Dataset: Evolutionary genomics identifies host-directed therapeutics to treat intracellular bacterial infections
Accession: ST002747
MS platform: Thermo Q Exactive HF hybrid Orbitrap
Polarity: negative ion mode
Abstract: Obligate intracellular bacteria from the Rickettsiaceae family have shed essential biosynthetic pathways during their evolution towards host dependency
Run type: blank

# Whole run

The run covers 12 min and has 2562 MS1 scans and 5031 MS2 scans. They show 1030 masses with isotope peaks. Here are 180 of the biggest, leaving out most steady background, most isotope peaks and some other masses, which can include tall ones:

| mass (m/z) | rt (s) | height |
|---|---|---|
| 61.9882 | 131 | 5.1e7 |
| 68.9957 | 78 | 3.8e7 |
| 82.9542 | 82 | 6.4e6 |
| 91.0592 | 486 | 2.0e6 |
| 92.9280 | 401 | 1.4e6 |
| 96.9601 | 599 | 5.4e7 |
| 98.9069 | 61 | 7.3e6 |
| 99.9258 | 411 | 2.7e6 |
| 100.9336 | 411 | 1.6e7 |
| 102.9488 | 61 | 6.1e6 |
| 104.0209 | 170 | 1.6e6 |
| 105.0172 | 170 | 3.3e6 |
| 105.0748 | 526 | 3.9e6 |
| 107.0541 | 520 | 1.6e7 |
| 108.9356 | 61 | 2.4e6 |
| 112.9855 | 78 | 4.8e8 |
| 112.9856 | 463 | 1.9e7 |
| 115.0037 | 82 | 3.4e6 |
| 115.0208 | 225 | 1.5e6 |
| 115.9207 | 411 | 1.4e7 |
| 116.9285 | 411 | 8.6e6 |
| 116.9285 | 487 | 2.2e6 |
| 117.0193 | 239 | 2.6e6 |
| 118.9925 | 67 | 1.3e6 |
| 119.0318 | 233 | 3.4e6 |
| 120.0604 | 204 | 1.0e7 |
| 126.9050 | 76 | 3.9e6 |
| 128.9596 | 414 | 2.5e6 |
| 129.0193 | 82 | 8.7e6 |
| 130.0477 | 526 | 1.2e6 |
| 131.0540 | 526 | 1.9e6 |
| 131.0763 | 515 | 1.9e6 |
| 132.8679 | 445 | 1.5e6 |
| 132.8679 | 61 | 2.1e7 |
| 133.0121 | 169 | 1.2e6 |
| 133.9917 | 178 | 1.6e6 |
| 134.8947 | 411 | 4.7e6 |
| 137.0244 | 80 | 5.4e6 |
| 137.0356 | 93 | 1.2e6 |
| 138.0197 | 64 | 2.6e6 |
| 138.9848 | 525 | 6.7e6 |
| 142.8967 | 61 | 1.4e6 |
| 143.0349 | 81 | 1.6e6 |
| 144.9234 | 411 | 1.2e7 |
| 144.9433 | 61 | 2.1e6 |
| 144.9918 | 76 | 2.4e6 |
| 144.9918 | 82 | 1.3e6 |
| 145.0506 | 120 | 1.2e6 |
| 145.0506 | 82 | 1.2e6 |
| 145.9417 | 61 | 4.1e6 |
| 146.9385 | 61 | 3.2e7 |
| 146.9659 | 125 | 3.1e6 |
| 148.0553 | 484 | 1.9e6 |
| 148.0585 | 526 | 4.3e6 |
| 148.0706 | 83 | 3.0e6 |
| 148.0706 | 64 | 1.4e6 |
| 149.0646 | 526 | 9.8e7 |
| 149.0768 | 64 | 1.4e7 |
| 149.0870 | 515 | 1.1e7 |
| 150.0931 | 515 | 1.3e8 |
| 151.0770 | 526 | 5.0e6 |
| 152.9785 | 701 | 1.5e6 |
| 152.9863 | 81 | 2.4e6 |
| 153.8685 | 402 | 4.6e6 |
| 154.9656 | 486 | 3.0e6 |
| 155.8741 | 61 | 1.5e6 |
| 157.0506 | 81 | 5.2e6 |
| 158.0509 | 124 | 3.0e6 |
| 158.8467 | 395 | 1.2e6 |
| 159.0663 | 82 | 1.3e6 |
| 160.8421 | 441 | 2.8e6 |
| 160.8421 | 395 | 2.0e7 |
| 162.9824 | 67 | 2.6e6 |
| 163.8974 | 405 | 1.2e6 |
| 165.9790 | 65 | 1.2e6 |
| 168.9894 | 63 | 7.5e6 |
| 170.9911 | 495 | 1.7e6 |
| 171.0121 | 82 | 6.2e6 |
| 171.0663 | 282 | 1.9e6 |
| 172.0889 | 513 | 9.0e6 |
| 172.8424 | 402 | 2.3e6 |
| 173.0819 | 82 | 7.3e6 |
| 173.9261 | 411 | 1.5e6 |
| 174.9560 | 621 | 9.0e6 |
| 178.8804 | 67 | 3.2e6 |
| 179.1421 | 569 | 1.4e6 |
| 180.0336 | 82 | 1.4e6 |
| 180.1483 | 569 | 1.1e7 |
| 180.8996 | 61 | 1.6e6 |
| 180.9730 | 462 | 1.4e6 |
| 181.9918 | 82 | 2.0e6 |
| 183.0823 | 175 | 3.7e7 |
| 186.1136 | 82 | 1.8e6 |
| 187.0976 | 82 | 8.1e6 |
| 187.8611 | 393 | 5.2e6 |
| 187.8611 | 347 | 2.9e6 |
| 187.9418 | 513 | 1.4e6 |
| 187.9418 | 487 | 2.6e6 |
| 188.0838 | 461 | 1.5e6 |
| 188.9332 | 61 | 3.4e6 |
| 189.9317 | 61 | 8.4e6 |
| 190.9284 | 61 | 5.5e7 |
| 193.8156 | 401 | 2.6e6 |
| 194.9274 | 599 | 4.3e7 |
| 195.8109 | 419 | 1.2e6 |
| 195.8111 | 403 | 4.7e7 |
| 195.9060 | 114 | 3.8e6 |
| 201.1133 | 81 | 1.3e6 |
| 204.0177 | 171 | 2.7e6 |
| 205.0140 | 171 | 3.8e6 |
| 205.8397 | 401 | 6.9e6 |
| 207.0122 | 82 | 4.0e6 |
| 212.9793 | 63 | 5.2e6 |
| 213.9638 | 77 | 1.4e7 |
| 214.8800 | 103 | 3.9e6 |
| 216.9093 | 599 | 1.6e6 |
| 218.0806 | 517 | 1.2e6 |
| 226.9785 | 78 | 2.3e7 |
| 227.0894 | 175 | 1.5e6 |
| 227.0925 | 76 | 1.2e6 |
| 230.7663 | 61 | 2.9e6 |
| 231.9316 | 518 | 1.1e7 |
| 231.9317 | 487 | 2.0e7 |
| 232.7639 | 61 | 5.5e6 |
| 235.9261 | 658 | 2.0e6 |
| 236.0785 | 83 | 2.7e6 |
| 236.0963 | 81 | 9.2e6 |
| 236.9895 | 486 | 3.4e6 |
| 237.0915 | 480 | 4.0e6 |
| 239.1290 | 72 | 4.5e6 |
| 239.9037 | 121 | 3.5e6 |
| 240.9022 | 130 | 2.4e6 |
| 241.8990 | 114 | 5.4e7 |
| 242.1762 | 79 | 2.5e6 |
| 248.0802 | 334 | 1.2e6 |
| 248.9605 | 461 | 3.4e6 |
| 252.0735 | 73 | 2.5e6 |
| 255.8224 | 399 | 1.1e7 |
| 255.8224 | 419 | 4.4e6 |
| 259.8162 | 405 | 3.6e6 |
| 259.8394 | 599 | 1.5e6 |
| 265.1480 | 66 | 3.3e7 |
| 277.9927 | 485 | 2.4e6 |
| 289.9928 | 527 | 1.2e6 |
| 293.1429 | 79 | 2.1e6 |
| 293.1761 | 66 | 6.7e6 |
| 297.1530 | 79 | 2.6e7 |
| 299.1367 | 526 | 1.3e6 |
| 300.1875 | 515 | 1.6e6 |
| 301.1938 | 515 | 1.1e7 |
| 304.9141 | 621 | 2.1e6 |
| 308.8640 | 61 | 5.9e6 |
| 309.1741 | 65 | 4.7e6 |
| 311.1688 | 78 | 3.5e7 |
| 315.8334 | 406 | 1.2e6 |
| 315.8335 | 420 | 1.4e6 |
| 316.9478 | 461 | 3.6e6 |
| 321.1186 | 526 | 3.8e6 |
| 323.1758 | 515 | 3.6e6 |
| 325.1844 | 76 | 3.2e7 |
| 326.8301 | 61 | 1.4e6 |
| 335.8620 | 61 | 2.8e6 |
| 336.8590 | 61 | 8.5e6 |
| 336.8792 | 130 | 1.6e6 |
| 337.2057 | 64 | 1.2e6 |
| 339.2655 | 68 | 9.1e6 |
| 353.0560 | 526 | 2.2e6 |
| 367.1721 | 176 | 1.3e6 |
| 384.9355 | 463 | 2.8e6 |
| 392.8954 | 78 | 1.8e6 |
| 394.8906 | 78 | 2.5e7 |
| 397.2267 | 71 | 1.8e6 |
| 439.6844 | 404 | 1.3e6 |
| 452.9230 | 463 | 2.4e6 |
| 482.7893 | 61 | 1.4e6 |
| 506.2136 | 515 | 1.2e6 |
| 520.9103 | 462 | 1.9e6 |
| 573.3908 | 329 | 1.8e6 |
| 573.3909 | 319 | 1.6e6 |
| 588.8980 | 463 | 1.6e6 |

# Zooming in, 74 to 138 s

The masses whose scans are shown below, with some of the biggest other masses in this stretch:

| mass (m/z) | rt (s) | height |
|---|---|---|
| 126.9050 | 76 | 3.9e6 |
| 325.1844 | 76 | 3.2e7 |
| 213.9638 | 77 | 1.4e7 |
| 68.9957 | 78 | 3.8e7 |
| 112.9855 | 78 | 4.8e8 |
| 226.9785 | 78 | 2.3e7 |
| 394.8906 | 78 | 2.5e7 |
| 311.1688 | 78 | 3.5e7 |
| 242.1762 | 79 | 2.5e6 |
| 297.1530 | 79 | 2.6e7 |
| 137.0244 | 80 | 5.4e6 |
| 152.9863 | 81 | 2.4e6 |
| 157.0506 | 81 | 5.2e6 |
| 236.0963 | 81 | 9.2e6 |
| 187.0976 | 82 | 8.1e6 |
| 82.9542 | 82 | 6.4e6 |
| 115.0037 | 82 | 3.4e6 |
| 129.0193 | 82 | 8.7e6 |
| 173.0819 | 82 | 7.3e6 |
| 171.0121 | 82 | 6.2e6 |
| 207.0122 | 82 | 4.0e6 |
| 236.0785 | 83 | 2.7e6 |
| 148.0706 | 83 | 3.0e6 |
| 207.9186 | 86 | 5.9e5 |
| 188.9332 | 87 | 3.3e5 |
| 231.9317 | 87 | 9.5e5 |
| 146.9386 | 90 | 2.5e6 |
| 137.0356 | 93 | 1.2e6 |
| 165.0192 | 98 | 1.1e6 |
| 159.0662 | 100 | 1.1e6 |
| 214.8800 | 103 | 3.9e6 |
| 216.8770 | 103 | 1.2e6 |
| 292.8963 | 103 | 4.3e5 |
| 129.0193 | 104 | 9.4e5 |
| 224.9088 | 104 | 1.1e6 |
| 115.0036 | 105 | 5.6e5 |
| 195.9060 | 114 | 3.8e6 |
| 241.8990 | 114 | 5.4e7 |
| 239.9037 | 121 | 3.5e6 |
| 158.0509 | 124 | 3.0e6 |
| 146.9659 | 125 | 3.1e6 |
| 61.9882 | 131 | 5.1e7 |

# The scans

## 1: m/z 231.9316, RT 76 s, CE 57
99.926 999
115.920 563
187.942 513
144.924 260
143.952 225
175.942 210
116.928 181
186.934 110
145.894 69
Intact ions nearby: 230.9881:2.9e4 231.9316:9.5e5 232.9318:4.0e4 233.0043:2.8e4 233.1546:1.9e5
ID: Reads as inorganic or metal-containing ion.

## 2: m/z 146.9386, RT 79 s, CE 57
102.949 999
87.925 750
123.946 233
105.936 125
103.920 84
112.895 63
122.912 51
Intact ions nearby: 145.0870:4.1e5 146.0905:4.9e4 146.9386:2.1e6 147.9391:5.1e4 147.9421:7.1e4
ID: Reads as inorganic or metal-containing ion.

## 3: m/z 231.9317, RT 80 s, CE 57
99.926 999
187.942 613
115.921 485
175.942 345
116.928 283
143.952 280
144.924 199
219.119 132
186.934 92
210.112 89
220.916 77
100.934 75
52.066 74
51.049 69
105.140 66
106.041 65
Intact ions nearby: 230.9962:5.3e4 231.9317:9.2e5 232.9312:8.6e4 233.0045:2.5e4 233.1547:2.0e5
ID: Reads as inorganic or metal-containing ion.

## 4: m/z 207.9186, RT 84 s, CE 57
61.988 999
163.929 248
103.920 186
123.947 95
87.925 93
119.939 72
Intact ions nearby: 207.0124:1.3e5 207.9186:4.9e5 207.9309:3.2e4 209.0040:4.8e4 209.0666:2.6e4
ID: Reads as inorganic or metal-containing ion.

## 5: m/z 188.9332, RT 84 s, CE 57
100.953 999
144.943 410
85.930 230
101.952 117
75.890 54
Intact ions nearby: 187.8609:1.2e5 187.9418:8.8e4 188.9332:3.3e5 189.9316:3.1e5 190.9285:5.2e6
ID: Reads as inorganic or metal-containing ion.

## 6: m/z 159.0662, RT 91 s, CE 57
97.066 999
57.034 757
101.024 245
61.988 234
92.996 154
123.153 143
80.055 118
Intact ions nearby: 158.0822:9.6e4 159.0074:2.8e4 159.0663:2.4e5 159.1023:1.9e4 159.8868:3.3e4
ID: The ion is C7H11O4-.
Peak formulas, by exact mass:
  m/z 57.034 C3H5O- loss of C4H6O3
  m/z 97.066 C6H9O- loss of CH2O3
  m/z 101.024 C4H5O3- loss of C3H6O

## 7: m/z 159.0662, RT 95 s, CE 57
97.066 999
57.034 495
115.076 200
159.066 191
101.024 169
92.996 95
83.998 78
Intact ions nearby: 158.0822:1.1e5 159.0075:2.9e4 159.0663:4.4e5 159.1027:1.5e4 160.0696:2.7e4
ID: Ion C7H11O4-, likely [M-H]- of C7H12O4; structure open.
Peak formulas, by exact mass:
  m/z 57.034 C3H5O- loss of C4H6O3
  m/z 97.066 C6H9O- loss of CH2O3
  m/z 101.024 C4H5O3- loss of C3H6O
  m/z 115.076 C6H11O2- loss of CO2
  m/z 159.066 precursor
Chance of each structure for C7H12O4 [M-H]-:
  3-hydroxy-3-methyl-5-oxohexanoic acid, CC(=O)CC(C)(O)CC(=O)O, p=0.04
  4-hydroxy-6-oxoheptanoic acid, CC(=O)CC(O)CCC(=O)O (in silico), p=0.04
  3-hydroxy-2-methyl-5-oxohexanoic acid, CC(=O)CC(O)C(C)C(=O)O, p=0.04
  not listed, p=0.88

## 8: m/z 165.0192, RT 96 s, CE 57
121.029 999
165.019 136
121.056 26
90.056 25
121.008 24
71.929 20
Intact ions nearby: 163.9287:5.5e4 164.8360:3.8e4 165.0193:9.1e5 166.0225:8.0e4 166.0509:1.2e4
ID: Ion C8H5O4-, likely [M-H]- of C8H6O4; structure open.
Peak formulas, by exact mass:
  m/z 121.029 C7H5O2- loss of CO2
  m/z 165.019 precursor

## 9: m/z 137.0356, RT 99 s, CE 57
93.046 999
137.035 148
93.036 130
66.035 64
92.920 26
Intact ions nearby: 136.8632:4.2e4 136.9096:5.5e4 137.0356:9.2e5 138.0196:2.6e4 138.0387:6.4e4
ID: Ion C6H5N2O2-, likely [M-H]- of C6H6N2O2; structure open.
Peak formulas, by exact mass:
  m/z 66.035 C4H4N- loss of C2HNO2
  m/z 93.046 C5H5N2- loss of CO2
  m/z 137.035 precursor
Chance of each structure for C6H6N2O2 [M-H]-:
  Urocanic acid, O=C(O)C=Cc1cnc[nH]1, p=0.11
  2-aminonicotinic acid, Nc1ncccc1C(=O)O, p=0.08
  not listed, p=0.81

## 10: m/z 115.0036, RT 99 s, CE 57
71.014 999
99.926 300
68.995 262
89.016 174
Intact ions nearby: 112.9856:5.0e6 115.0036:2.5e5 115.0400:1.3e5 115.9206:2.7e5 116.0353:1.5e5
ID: The ion is C4H3O4-.
Peak formulas, by exact mass:
  m/z 71.014 C3H3O2- loss of CO2

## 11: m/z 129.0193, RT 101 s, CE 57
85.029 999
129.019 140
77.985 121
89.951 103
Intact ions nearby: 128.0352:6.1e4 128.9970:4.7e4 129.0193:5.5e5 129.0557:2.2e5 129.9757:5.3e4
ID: Ion C5H5O4-, likely [M-H]- of C5H6O4; structure open.
Peak formulas, by exact mass:
  m/z 85.029 C4H5O2- loss of CO2
  m/z 129.019 precursor
Chance of each structure for C5H6O4 [M-H]-:
  Itaconic acid, C=C(CC(=O)O)C(=O)O, p=0.13
  not listed, p=0.87

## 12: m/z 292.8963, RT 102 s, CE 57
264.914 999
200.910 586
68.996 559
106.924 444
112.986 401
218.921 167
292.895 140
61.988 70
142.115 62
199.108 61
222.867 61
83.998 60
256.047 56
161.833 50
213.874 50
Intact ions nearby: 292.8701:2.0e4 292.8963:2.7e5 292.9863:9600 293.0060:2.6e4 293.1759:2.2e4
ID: Reads as inorganic or metal-containing ion.

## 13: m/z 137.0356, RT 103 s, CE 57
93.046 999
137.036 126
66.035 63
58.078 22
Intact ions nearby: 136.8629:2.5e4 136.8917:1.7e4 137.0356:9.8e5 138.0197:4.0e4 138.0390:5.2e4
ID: Ion C6H5N2O2-, likely [M-H]- of C6H6N2O2; structure open.
Peak formulas, by exact mass:
  m/z 66.035 C4H4N- loss of C2HNO2
  m/z 93.046 C5H5N2- loss of CO2
  m/z 137.036 precursor
Chance of each structure for C6H6N2O2 [M-H]-:
  2-aminonicotinic acid, Nc1ncccc1C(=O)O, p=0.34
  Urocanic acid, O=C(O)C=Cc1cnc[nH]1, p=0.07
  6-aminonicotinic acid, Nc1ccc(C(=O)O)cn1, p=0.05
  not listed, p=0.54

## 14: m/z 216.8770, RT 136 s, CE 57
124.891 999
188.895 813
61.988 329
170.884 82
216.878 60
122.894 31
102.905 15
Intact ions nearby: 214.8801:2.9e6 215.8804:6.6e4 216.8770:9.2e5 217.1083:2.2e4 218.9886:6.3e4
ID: Reads as inorganic or metal-containing ion.

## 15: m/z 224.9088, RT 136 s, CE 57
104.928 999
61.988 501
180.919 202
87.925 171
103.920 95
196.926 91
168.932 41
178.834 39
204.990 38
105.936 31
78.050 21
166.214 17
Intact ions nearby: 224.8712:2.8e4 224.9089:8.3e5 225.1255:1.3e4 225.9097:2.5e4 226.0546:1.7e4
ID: Reads as inorganic or metal-containing ion.

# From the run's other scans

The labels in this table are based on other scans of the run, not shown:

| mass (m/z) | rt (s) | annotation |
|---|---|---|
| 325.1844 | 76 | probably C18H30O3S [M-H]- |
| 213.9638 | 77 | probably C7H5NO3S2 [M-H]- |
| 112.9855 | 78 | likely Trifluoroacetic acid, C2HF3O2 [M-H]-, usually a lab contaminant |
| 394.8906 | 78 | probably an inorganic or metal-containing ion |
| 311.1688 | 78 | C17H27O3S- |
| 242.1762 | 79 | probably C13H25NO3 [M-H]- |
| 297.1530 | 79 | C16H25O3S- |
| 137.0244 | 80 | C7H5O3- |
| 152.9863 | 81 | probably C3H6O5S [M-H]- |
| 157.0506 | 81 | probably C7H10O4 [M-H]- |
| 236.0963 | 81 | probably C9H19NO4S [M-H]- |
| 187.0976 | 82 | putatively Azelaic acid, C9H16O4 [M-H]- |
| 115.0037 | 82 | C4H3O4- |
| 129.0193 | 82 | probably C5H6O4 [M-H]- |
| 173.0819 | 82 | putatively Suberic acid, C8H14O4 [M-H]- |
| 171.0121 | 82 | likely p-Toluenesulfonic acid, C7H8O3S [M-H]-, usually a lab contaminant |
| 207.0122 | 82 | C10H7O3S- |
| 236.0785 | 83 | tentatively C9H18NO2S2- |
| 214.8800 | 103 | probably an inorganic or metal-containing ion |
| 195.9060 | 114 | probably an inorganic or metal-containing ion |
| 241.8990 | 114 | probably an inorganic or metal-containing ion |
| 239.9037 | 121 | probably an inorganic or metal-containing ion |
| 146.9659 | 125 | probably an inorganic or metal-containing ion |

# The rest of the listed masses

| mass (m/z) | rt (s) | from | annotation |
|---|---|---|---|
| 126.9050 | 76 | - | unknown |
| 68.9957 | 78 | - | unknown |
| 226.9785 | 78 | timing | probably [2M-H]- of the molecule that gives 112.9855 (likely Trifluoroacetic acid), usually a lab contaminant |
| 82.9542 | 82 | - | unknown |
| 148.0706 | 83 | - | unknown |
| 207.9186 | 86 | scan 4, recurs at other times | probably an inorganic or metal-containing ion (perhaps background, or a peak's tail) |
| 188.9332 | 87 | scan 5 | probably an inorganic or metal-containing ion |
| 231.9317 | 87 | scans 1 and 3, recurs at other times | probably an inorganic or metal-containing ion (perhaps background, or a peak's tail) |
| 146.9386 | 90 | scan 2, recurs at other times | probably an inorganic or metal-containing ion (perhaps background, or a peak's tail) |
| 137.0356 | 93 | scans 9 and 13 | probably C6H6N2O2 [M-H]- |
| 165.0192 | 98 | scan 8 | probably C8H6O4 [M-H]- |
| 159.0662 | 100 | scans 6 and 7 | probably C7H12O4 [M-H]- |
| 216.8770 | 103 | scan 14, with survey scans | probably an isotope peak of 214.8800 |
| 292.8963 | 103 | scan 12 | probably an inorganic or metal-containing ion |
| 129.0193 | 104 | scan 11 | probably C5H6O4 [M-H]- |
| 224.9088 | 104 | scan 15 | probably an inorganic or metal-containing ion |
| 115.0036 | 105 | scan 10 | C4H3O4- |
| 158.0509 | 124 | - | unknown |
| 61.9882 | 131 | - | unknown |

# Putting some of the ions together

- At 78 s, 2 masses probably come from one molecule, likely Trifluoroacetic acid (C2HF3O2), usually a lab contaminant: 112.9855 [M-H]- and 226.9785 [2M-H]-.